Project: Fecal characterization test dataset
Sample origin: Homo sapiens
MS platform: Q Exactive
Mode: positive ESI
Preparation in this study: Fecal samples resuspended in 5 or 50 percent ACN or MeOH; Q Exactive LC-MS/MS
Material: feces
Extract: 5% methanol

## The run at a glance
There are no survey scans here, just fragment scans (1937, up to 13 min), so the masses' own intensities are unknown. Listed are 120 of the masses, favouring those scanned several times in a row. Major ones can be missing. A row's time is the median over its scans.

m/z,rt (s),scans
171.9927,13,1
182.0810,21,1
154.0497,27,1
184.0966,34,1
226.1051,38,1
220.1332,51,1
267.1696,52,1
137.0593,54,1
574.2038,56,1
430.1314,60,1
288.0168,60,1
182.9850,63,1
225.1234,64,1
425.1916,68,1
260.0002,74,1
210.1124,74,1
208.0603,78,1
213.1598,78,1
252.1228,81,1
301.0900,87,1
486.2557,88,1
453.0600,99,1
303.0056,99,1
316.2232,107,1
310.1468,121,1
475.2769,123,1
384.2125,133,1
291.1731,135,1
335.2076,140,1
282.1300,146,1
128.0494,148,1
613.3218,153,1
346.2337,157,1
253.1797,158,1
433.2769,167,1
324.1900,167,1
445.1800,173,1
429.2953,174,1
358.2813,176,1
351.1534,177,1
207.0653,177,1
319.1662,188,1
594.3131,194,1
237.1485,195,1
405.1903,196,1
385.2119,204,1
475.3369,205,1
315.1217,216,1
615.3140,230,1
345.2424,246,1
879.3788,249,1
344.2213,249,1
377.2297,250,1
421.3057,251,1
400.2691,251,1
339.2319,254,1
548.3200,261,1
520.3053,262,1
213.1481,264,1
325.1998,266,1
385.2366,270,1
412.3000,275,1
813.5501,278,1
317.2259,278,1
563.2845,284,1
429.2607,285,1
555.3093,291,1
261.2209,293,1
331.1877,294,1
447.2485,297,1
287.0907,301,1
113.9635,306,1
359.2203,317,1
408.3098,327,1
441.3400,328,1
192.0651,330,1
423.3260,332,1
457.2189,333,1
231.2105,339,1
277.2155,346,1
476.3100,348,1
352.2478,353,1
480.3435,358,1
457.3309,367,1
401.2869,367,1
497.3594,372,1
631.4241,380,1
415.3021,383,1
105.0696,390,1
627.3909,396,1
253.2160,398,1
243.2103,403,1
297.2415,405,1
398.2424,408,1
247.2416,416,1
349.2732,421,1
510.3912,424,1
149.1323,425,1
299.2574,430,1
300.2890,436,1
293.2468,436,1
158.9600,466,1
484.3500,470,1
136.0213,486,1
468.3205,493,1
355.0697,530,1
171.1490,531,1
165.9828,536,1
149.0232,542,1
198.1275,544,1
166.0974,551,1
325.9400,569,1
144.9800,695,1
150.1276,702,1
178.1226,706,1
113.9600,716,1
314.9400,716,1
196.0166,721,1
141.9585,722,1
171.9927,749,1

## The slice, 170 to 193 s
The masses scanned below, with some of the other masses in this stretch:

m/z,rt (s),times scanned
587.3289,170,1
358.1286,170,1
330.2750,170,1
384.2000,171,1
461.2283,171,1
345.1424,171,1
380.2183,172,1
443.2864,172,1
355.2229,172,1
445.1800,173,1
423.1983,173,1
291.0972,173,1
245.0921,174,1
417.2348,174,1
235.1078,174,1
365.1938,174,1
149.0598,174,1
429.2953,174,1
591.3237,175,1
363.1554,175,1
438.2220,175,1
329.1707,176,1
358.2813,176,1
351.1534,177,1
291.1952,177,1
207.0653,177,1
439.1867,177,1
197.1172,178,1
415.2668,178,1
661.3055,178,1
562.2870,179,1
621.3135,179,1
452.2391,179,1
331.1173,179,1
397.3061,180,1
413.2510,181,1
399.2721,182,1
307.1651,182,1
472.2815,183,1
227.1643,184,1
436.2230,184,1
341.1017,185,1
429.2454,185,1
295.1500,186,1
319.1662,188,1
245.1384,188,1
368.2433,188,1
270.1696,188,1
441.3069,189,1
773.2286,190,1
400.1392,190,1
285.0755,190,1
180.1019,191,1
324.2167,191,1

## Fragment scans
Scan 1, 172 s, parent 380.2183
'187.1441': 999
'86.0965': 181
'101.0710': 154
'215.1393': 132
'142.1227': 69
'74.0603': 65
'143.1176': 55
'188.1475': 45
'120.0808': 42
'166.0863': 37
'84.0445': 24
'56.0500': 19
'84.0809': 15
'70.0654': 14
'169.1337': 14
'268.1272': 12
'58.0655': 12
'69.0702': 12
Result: C19H30N3O5+; most likely C19H29N3O5 as [M+H]+. No structure assigned. Confidence 1.00.
Peak assignments:
215.1393 C10H19N2O3+
187.1441 C9H19N2O2+
143.1176 C7H15N2O+
142.1227 C8H16NO+
120.0808 C8H10N+
101.0710 C4H9N2O+
86.0965 C5H12N+
74.0603 C3H8NO+
Candidates for C19H29N3O5 [M+H]+, with the chance of each:
0.44 Thr-Ile-Phe, CCC(C)C(NC(=O)C(N)C(C)O)C(=O)NC(Cc1ccccc1)C(=O)O
0.07 Thr-Leu-Phe, CC(C)CC(NC(=O)C(N)C(C)O)C(=O)NC(Cc1ccccc1)C(=O)O
0.49 not listed

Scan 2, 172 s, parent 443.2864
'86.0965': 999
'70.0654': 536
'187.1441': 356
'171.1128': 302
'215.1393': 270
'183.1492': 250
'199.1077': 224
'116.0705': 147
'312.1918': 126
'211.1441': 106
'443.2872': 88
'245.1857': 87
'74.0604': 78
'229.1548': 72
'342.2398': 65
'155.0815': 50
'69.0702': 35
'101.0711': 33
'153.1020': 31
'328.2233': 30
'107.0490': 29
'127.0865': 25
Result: C21H39N4O6+; most likely C21H38N4O6 as [M+H]+. No structure assigned. Confidence 0.94.
Peak assignments:
443.2872 C21H39N4O6+ precursor
312.1918 C15H26N3O4+
245.1857 C12H25N2O3+
229.1548 C11H21N2O3+
215.1393 C10H19N2O3+
211.1441 C11H19N2O2+
199.1077 C9H15N2O3+
187.1441 C9H19N2O2+
183.1492 C10H19N2O+
171.1128 C8H15N2O2+
155.0815 C7H11N2O2+
116.0705 C5H10NO2+
86.0965 C5H12N+
74.0604 C3H8NO+
70.0654 C4H8N+
Candidates for C21H38N4O6 [M+H]+, with the chance of each:
0.07 CCC(C)C(NC(=O)C(N)C(C)O)C(=O)NC(C(=O)N1CCCC1C(=O)O)C(C)CC (in silico)
0.04 CCC(C)C(NC(=O)C(N)C(C)O)C(=O)NC(CC(C)C)C(=O)N1CCCC1C(=O)O (in silico)
0.89 not listed

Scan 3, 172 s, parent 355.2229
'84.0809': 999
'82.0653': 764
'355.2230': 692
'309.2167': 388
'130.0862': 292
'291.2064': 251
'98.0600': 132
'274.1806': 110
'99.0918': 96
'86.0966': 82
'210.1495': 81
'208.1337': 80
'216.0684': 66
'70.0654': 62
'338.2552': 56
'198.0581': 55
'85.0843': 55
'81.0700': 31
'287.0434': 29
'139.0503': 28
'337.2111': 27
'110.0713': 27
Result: C18H31N2O5+; most likely C18H30N2O5 as [M+H]+. No structure assigned. This scan alone may not settle the call. Confidence 0.71.
Peak assignments:
355.2230 C18H31N2O5+ precursor
309.2167 C17H29N2O3+ (loss of CH2O2)
291.2064 C17H27N2O2+ (loss of CH2O2 + H2O)
274.1806 C17H24NO2+
210.1495 C12H20NO2+
208.1337 C12H18NO2+
130.0862 C6H12NO2+
99.0918 C5H11N2+
98.0600 C5H8NO+
86.0966 C5H12N+
84.0809 C5H10N+
82.0653 C5H8N+
70.0654 C4H8N+

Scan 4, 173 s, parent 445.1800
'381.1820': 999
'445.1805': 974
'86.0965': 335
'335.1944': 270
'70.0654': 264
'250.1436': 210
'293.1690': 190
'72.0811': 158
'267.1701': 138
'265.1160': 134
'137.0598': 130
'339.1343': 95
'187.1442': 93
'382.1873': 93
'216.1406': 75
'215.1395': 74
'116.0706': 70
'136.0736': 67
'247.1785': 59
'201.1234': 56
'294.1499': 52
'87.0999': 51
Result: C18H34N2NaO5S2+; most likely C18H34N2O5S2 as [M+Na]+. No structure assigned. This ion alone may not settle the call. Confidence 0.75.
Peak assignments:
445.1805 C18H34N2NaO5S2+ precursor
381.1820 C17H30N2NaO4S+ (loss of CH4OS)
339.1343 C14H24N2NaO4S+
335.1944 C16H28N2NaO4+
294.1499 C14H25NNaO2S+
293.1690 C16H25N2OS+
267.1701 C14H23N2O3+
265.1160 C11H18N2NaO4+
247.1785 C13H24N2NaO+
216.1406 C11H22NOS+
215.1395 C10H19N2O3+
201.1234 C9H17N2O3+
187.1442 C9H19N2O2+
137.0598 C8H9O2+
136.0736 C6H11NNaO+
116.0706 C5H10NO2+
86.0965 C5H12N+
72.0811 C4H10N+
70.0654 C4H8N+

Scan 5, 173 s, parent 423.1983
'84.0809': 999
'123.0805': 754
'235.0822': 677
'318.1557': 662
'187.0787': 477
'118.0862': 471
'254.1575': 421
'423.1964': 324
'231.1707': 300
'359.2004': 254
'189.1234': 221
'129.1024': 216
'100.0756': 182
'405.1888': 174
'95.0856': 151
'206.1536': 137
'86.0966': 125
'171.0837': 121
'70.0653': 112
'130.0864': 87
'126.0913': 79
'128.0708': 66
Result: Elutes with scan 4, and the two masses fit one molecule, C18H34N2O5S2, as [M+Na]+ there and [M+H]+ here. So this ion is probably C18H35N2O5S2+.
Peak assignments:
423.1964 C18H35N2O5S2+ precursor
405.1888 C18H33N2O4S2+ (loss of H2O)
359.2004 C17H31N2O4S+ (loss of CH4OS)
318.1557 C15H28NO2S2+
254.1575 C14H24NOS+
235.0822 C10H19O2S2+
231.1707 C11H23N2O3+
206.1536 C13H20NO+
189.1234 C8H17N2O3+
187.0787 C9H15O2S+
171.0837 C9H15OS+
130.0864 C6H12NO2+
129.1024 C6H13N2O+
128.0708 C6H10NO2+
126.0913 C7H12NO+
123.0805 C8H11O+
118.0862 C5H12NO2+
100.0756 C5H10NO+
95.0856 C7H11+
86.0966 C5H12N+
84.0809 C5H10N+
70.0653 C4H8N+

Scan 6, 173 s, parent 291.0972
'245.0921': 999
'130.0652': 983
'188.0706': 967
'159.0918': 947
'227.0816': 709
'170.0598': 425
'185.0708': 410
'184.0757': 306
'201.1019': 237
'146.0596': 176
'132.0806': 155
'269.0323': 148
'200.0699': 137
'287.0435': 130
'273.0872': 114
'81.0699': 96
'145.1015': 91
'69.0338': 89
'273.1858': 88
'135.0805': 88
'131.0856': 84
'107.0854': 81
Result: Formula C14H14N2O5 ([M+H]+), rings plus double bonds: 9. No structure assigned.
Peak assignments:
273.0872 C14H13N2O4+ (loss of H2O)
245.0921 C13H13N2O3+ (loss of CH2O2)
227.0816 C13H11N2O2+ (loss of CH2O2 + H2O)
201.1019 C12H13N2O+ (loss of C2H2O4)
200.0699 C12H10NO2+ (loss of C2H5NO3)
188.0706 C11H10NO2+
185.0708 C11H9N2O+
184.0757 C12H10NO+
170.0598 C11H8NO+
159.0918 C10H11N2+
146.0596 C9H8NO+
145.1015 C11H13+
135.0805 C9H11O+
132.0806 C9H10N+
131.0856 C10H11+
130.0652 C9H8N+
107.0854 C8H11+
81.0699 C6H9+
69.0338 C4H5O+

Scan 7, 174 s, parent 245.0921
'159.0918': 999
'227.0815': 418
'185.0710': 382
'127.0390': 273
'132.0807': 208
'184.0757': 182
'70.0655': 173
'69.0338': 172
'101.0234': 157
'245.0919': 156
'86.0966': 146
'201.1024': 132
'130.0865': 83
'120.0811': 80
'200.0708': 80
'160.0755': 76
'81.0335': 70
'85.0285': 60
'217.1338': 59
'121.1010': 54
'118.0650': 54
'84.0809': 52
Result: Best ion formula, uncertain: C13H13N2O3+. This scan alone may not settle the call. Confidence 0.88.
Peak assignments:
245.0919 C13H13N2O3+ precursor
227.0815 C13H11N2O2+ (loss of H2O)
201.1024 C12H13N2O+ (loss of CO2)
200.0708 C12H10NO2+ (loss of CH3NO)
185.0710 C11H9N2O+ (loss of C2H4O2)
184.0757 C12H10NO+ (loss of CH3NO2)
160.0755 C10H10NO+ (loss of C3H3NO2)
159.0918 C10H11N2+ (loss of C3H2O3)
132.0807 C9H10N+
127.0390 C6H7O3+
120.0811 C8H10N+
118.0650 C8H8N+
101.0234 C4H5O3+
85.0285 C4H5O2+
81.0335 C5H5O+
70.0655 C4H8N+
69.0338 C4H5O+

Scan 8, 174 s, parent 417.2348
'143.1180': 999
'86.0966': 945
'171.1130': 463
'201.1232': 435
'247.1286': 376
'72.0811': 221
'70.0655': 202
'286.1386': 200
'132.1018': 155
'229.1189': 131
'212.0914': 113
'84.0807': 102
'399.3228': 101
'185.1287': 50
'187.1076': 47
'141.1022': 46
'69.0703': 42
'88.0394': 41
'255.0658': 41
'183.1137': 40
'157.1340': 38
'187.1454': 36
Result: C18H33N4O7+; most likely C18H32N4O7 as [M+H]+. No structure assigned. Confidence 0.97.
Peak assignments:
286.1386 C12H20N3O5+
247.1286 C10H19N2O5+
229.1189 C10H17N2O4+
212.0914 C10H14NO4+
201.1232 C9H17N2O3+
187.1076 C8H15N2O3+
185.1287 C9H17N2O2+
183.1137 C9H15N2O2+
171.1130 C8H15N2O2+
143.1180 C7H15N2O+
141.1022 C7H13N2O+
132.1018 C6H14NO2+
88.0394 C3H6NO2+
86.0966 C5H12N+
84.0807 C5H10N+
72.0811 C4H10N+
70.0655 C4H8N+
69.0703 C5H9+

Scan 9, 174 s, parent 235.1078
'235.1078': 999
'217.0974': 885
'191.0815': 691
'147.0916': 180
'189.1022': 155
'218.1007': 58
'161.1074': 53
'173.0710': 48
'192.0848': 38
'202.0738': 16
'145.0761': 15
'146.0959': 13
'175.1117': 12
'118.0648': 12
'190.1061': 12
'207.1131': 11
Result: Tentatively 4-(2-hydroxyethyl)-6,7-dimethyl-1H-quinoxaline-2,3-dione, Cc1cc2[nH]c(=O)c(=O)n(CCO)c2cc1C (C12H14N2O3, [M+H]+). Confidence 0.56.
Peak assignments:
235.1078 C12H15N2O3+ precursor
217.0974 C12H13N2O2+ (loss of H2O)
191.0815 C10H11N2O2+ (loss of C2H4O)
189.1022 C11H13N2O+ (loss of CH2O2)
173.0710 C10H9N2O+ (loss of C2H6O2)
161.1074 C10H13N2+ (loss of C2H2O3)
147.0916 C9H11N2+ (loss of C3H4O3)
Candidates for C12H14N2O3 [M+H]+, with the chance of each:
0.56 4-(2-hydroxyethyl)-6,7-dimethyl-1H-quinoxaline-2,3-dione, Cc1cc2[nH]c(=O)c(=O)n(CCO)c2cc1C
0.44 not listed

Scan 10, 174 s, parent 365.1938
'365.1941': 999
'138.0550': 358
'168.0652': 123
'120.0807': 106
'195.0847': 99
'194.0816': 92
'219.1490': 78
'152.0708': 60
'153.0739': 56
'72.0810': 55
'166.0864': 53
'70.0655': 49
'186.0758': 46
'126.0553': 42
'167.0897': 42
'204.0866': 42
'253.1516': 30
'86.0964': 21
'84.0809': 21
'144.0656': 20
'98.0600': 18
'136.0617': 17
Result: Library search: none. No confident formula. Low-mass fragments fit 166.0864 C9H12NO2+, 152.0708 C8H10NO2+, 144.0656 C6H10NO3+, 138.0550 C7H8NO2+, 126.0553 C6H8NO2+, 120.0807 C8H10N+, 98.0600 C5H8NO+, 86.0964 C5H12N+, 84.0809 C5H10N+, 72.0810 C4H10N+, 70.0655 C4H8N+. Commonly read as 120.0807 (phenylalanine immonium), though other structures fit.

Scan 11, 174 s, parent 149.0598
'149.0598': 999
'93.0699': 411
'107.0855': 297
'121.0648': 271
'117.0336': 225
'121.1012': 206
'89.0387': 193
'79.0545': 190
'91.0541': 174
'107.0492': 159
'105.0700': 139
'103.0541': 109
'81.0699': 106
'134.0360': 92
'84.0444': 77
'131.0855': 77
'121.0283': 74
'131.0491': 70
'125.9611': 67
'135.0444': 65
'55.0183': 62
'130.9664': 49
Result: Best ion formula, uncertain: C9H9O2+. Confidence 0.88.
Peak assignments:
149.0598 C9H9O2+ precursor
135.0444 C8H7O2+ (loss of CH2)
134.0360 C8H6O2+•
131.0491 C9H7O+ (loss of H2O)
121.0648 C8H9O+ (loss of CO)
121.0283 C7H5O2+ (loss of C2H4)
117.0336 C8H5O+ (loss of CH4O)
107.0492 C7H7O+ (loss of C2H2O)
105.0700 C8H9+ (loss of CO2)
103.0541 C8H7+ (loss of CH2O2)
93.0699 C7H9+ (loss of C2O2)
91.0541 C7H7+ (loss of C2H2O2)
89.0387 C7H5+ (loss of C2H4O2)
79.0545 C6H7+ (loss of C3H2O2)
55.0183 C3H3O+ (loss of C6H6O)

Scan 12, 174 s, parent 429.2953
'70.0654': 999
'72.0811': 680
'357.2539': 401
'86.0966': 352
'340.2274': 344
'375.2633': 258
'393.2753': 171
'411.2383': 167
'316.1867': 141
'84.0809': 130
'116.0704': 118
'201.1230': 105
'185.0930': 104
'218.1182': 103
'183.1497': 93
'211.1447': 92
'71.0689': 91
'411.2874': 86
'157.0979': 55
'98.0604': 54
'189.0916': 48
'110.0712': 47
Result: C22H41N2O6+; most likely C22H40N2O6 as [M+H]+. No structure assigned. Confidence 0.92.
Peak assignments:
393.2753 C22H37N2O4+ (loss of 2 H2O)
375.2633 C22H35N2O3+ (loss of 3 H2O)
357.2539 C22H33N2O2+
340.2274 C22H30NO2+
218.1182 C13H16NO2+
211.1447 C11H19N2O2+
201.1230 C9H17N2O3+
189.0916 C12H13O2+
185.0930 C8H13N2O3+
183.1497 C10H19N2O+
157.0979 C7H13N2O2+
116.0704 C5H10NO2+
98.0604 C5H8NO+
86.0966 C5H12N+
84.0809 C5H10N+
72.0811 C4H10N+
70.0654 C4H8N+

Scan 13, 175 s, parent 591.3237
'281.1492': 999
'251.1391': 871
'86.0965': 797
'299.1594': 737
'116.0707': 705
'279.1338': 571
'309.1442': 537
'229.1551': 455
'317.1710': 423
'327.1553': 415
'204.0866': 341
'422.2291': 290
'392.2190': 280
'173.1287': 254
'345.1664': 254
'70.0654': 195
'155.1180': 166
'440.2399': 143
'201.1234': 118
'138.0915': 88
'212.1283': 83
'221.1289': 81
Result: C26H47N4O11+; most likely C26H46N4O11 as [M+H]+. No structure assigned. Confidence 0.76.
Peak assignments:
440.2399 C21H34N3O7+
422.2291 C23H34O7+•
392.2190 C22H32O6+•
345.1664 C15H25N2O7+
327.1553 C15H23N2O6+
317.1710 C14H25N2O6+
309.1442 C15H21N2O5+
299.1594 C14H23N2O5+
281.1492 C14H21N2O4+
279.1338 C14H19N2O4+
251.1391 C13H19N2O3+
229.1551 C11H21N2O3+
221.1289 C12H17N2O2+
212.1283 C11H18NO3+
204.0866 C8H14NO5+
201.1234 C9H17N2O3+
173.1287 C8H17N2O2+
155.1180 C8H15N2O+
138.0915 C8H12NO+
116.0707 C5H10NO2+
86.0965 C5H12N+
70.0654 C4H8N+

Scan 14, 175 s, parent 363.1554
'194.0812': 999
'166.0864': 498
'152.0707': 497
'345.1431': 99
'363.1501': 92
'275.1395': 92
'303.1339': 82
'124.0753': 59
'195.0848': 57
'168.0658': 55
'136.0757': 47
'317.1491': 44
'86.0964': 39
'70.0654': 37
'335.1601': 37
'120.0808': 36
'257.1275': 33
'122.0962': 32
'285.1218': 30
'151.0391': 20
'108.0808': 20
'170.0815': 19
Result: Best ion formula, uncertain: C18H23N2O6+. Confidence 0.50.
Peak assignments:
345.1431 C18H21N2O5+ (loss of H2O)
317.1491 C17H21N2O4+ (loss of CH2O2)
303.1339 C16H19N2O4+ (loss of C2H4O2)
275.1395 C15H19N2O3+ (loss of C3H4O3)
194.0812 C10H12NO3+
168.0658 C8H10NO3+
166.0864 C9H12NO2+
152.0707 C8H10NO2+
136.0757 C8H10NO+
124.0753 C7H10NO+

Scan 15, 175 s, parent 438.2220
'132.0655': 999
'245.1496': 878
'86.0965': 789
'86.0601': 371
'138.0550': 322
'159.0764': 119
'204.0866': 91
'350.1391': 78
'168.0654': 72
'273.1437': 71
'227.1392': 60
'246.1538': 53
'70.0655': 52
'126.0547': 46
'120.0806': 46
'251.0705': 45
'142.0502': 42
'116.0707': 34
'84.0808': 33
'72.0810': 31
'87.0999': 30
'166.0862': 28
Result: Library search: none. No confident formula. Low-mass fragments fit 168.0654 C8H10NO3+, 159.0764 C6H11N2O3+, 138.0550 C7H8NO2+, 132.0655 C5H10NO3+, 86.0965 C5H12N+, 86.0601 C4H8NO+, 70.0655 C4H8N+. Commonly read as 86.0965 (leucine or isoleucine immonium), though other structures fit.

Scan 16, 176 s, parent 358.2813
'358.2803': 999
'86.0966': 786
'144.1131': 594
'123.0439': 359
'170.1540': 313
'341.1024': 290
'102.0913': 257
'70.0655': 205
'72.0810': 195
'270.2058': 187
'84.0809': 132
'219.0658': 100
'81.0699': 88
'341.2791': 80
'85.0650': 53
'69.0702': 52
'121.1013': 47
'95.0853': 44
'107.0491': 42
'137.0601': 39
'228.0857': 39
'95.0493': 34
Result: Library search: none. No confident formula. Low-mass fragments fit 170.1540 C10H20NO+, 144.1131 C6H14N3O+, 137.0601 C8H9O2+, 123.0439 C7H7O2+, 121.1013 C9H13+, 107.0491 C7H7O+, 102.0913 C5H12NO+, 95.0853 C7H11+, 86.0966 C5H12N+, 85.0650 C5H9O+, 84.0809 C5H10N+, 81.0699 C6H9+, 72.0810 C4H10N+, 70.0655 C4H8N+, 69.0702 C5H9+. Commonly read as 86.0966 (leucine or isoleucine immonium), 84.0809 (lysine or pipecolate immonium), 70.0655 (proline immonium), though other structures fit.

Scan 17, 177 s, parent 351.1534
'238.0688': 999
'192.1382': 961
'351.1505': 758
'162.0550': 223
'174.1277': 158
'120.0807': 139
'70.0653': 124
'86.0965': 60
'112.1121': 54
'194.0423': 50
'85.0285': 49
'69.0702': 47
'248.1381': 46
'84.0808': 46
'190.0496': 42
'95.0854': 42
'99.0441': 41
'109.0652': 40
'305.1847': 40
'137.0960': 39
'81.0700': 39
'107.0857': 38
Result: Best ion formula, uncertain: C15H24N2NaO6+. This ion alone may not settle the call. Confidence 0.82.
Peak assignments:
351.1505 C15H24N2NaO6+ precursor
238.0688 C9H13NNaO5+
194.0423 C7H9NNaO4+
192.1382 C12H18NO+
190.0496 C10H8NO3+
174.1277 C12H16N+
162.0550 C9H8NO2+
120.0807 C8H10N+
112.1121 C7H14N+
109.0652 C7H9O+
99.0441 C5H7O2+
95.0854 C7H11+
86.0965 C5H12N+
85.0285 C4H5O2+
84.0808 C5H10N+
70.0653 C4H8N+
69.0702 C5H9+

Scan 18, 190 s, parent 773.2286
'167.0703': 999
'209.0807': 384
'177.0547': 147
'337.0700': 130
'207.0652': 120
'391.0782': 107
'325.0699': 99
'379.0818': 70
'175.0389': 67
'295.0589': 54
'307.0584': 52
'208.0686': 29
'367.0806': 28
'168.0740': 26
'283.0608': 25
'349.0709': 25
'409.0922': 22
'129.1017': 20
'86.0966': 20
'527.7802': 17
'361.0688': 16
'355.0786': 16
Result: The ion is C37H41O18+. Confidence 1.00.
Peak assignments:
379.0818 C21H15O7+
337.0700 C19H13O6+
325.0699 C18H13O6+
295.0589 C17H11O5+
209.0807 C11H13O4+
207.0652 C11H11O4+
177.0547 C10H9O3+
175.0389 C10H7O3+
167.0703 C9H11O3+

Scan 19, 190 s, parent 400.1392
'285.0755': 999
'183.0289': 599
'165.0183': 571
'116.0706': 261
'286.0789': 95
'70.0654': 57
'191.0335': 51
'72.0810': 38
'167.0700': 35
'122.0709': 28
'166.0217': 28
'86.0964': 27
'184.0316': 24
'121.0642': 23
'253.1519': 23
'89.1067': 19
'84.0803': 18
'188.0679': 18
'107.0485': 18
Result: C21H22NO7+; most likely C21H21NO7 as [M+H]+. No structure assigned. Confidence 0.93. Likely class: Flavonoids.
Peak assignments:
285.0755 C16H13O5+
191.0335 C10H7O4+
183.0289 C8H7O5+
165.0183 C8H5O4+
116.0706 C5H10NO2+
70.0654 C4H8N+
Candidates for C21H21NO7 [M+H]+, with the chance of each:
0.15 O=C1CC(c2ccc(O)cc2)Oc2cc(O)c(CN3CCCC3C(=O)O)c(O)c21 (in silico)
0.85 not listed

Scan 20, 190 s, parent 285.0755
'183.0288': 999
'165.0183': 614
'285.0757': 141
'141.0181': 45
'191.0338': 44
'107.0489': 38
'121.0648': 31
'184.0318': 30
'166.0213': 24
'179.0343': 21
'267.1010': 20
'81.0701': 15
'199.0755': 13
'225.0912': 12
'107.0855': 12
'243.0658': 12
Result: The ion is C16H13O5+. Confidence 1.00.
Peak assignments:
285.0757 C16H13O5+ precursor
191.0338 C10H7O4+ (loss of C6H6O)
183.0288 C8H7O5+
165.0183 C8H5O4+
141.0181 C6H5O4+

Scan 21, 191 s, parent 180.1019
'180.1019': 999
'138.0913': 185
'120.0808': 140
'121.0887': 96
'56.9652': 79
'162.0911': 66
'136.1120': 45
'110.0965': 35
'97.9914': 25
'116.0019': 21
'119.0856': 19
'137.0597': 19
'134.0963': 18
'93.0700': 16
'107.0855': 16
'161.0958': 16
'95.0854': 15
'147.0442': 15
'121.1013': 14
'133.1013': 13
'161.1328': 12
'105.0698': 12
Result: The ion is C10H14NO2+. Confidence 0.99.
Peak assignments:
180.1019 C10H14NO2+ precursor
162.0911 C10H12NO+ (loss of H2O)
138.0913 C8H12NO+ (loss of C2H2O)
137.0597 C8H9O2+ (loss of C2H5N)
136.1120 C9H14N+ (loss of CO2)
134.0963 C9H12N+ (loss of CH2O2)
121.1013 C9H13+ (loss of CHNO2)
121.0887 C8H11N+•
120.0808 C8H10N+ (loss of C2H4O2)
119.0856 C9H11+ (loss of CH3NO2)
110.0965 C7H12N+ (loss of C3H2O2)
107.0855 C8H11+ (loss of C2H3NO2)
105.0698 C8H9+ (loss of C2H5NO2)
95.0854 C7H11+ (loss of C3H3NO2)
93.0700 C7H9+ (loss of C3H5NO2)

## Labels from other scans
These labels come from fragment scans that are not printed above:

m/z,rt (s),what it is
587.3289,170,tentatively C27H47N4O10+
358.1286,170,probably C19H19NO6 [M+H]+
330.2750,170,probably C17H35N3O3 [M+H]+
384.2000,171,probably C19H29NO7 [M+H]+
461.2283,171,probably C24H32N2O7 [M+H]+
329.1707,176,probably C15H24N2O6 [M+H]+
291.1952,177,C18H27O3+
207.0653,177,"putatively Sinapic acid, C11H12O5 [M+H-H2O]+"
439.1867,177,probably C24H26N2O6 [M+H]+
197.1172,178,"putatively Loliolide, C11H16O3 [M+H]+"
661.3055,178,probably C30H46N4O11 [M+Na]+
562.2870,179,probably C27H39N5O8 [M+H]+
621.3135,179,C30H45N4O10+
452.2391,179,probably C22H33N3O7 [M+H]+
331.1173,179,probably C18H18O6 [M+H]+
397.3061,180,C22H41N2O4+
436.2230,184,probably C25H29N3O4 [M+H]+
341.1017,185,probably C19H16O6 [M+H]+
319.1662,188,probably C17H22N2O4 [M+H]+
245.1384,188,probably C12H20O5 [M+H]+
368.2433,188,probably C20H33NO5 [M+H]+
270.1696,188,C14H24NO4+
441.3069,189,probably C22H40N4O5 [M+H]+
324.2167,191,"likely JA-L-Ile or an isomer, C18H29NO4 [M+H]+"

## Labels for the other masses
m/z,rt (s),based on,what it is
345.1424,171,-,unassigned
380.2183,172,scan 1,probably C19H29N3O5 [M+H]+
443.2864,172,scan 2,probably C21H38N4O6 [M+H]+
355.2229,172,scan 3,probably C18H30N2O5 [M+H]+
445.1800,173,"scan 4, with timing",probably [M+Na]+ of the molecule that gives 423.1983 (C18H34N2O5S2)
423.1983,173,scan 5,probably C18H34N2O5S2 [M+H]+
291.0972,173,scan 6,probably C14H14N2O5 [M+H]+
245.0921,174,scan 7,tentatively C13H13N2O3+
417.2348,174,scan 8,probably C18H32N4O7 [M+H]+
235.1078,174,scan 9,"tentatively 4-(2-hydroxyethyl)-6,7-dimethyl-1H-quinoxaline-2,3-dione, C12H14N2O3 [M+H]+"
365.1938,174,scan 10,unassigned
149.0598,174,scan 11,tentatively C9H9O2+
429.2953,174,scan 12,probably C22H40N2O6 [M+H]+
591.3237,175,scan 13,probably C26H46N4O11 [M+H]+
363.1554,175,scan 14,tentatively C18H23N2O6+
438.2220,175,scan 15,unassigned
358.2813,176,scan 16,unassigned
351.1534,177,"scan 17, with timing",probably [M+Na]+ of the molecule that gives 329.1707 (C15H24N2O6)
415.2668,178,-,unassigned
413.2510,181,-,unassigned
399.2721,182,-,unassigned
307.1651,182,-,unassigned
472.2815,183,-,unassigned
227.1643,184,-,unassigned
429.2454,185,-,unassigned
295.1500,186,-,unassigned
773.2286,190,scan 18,C37H41O18+
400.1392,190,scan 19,probably C21H21NO7 [M+H]+
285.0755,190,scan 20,C16H13O5+
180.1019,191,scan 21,C10H14NO2+

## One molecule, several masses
- At 173 s, 2 masses probably come from one molecule, C18H34N2O5S2: 423.1983 [M+H]+ and 445.1800 [M+Na]+.
- At 176 s, 2 masses probably come from one molecule, C15H24N2O6: 329.1707 [M+H]+ and 351.1534 [M+Na]+.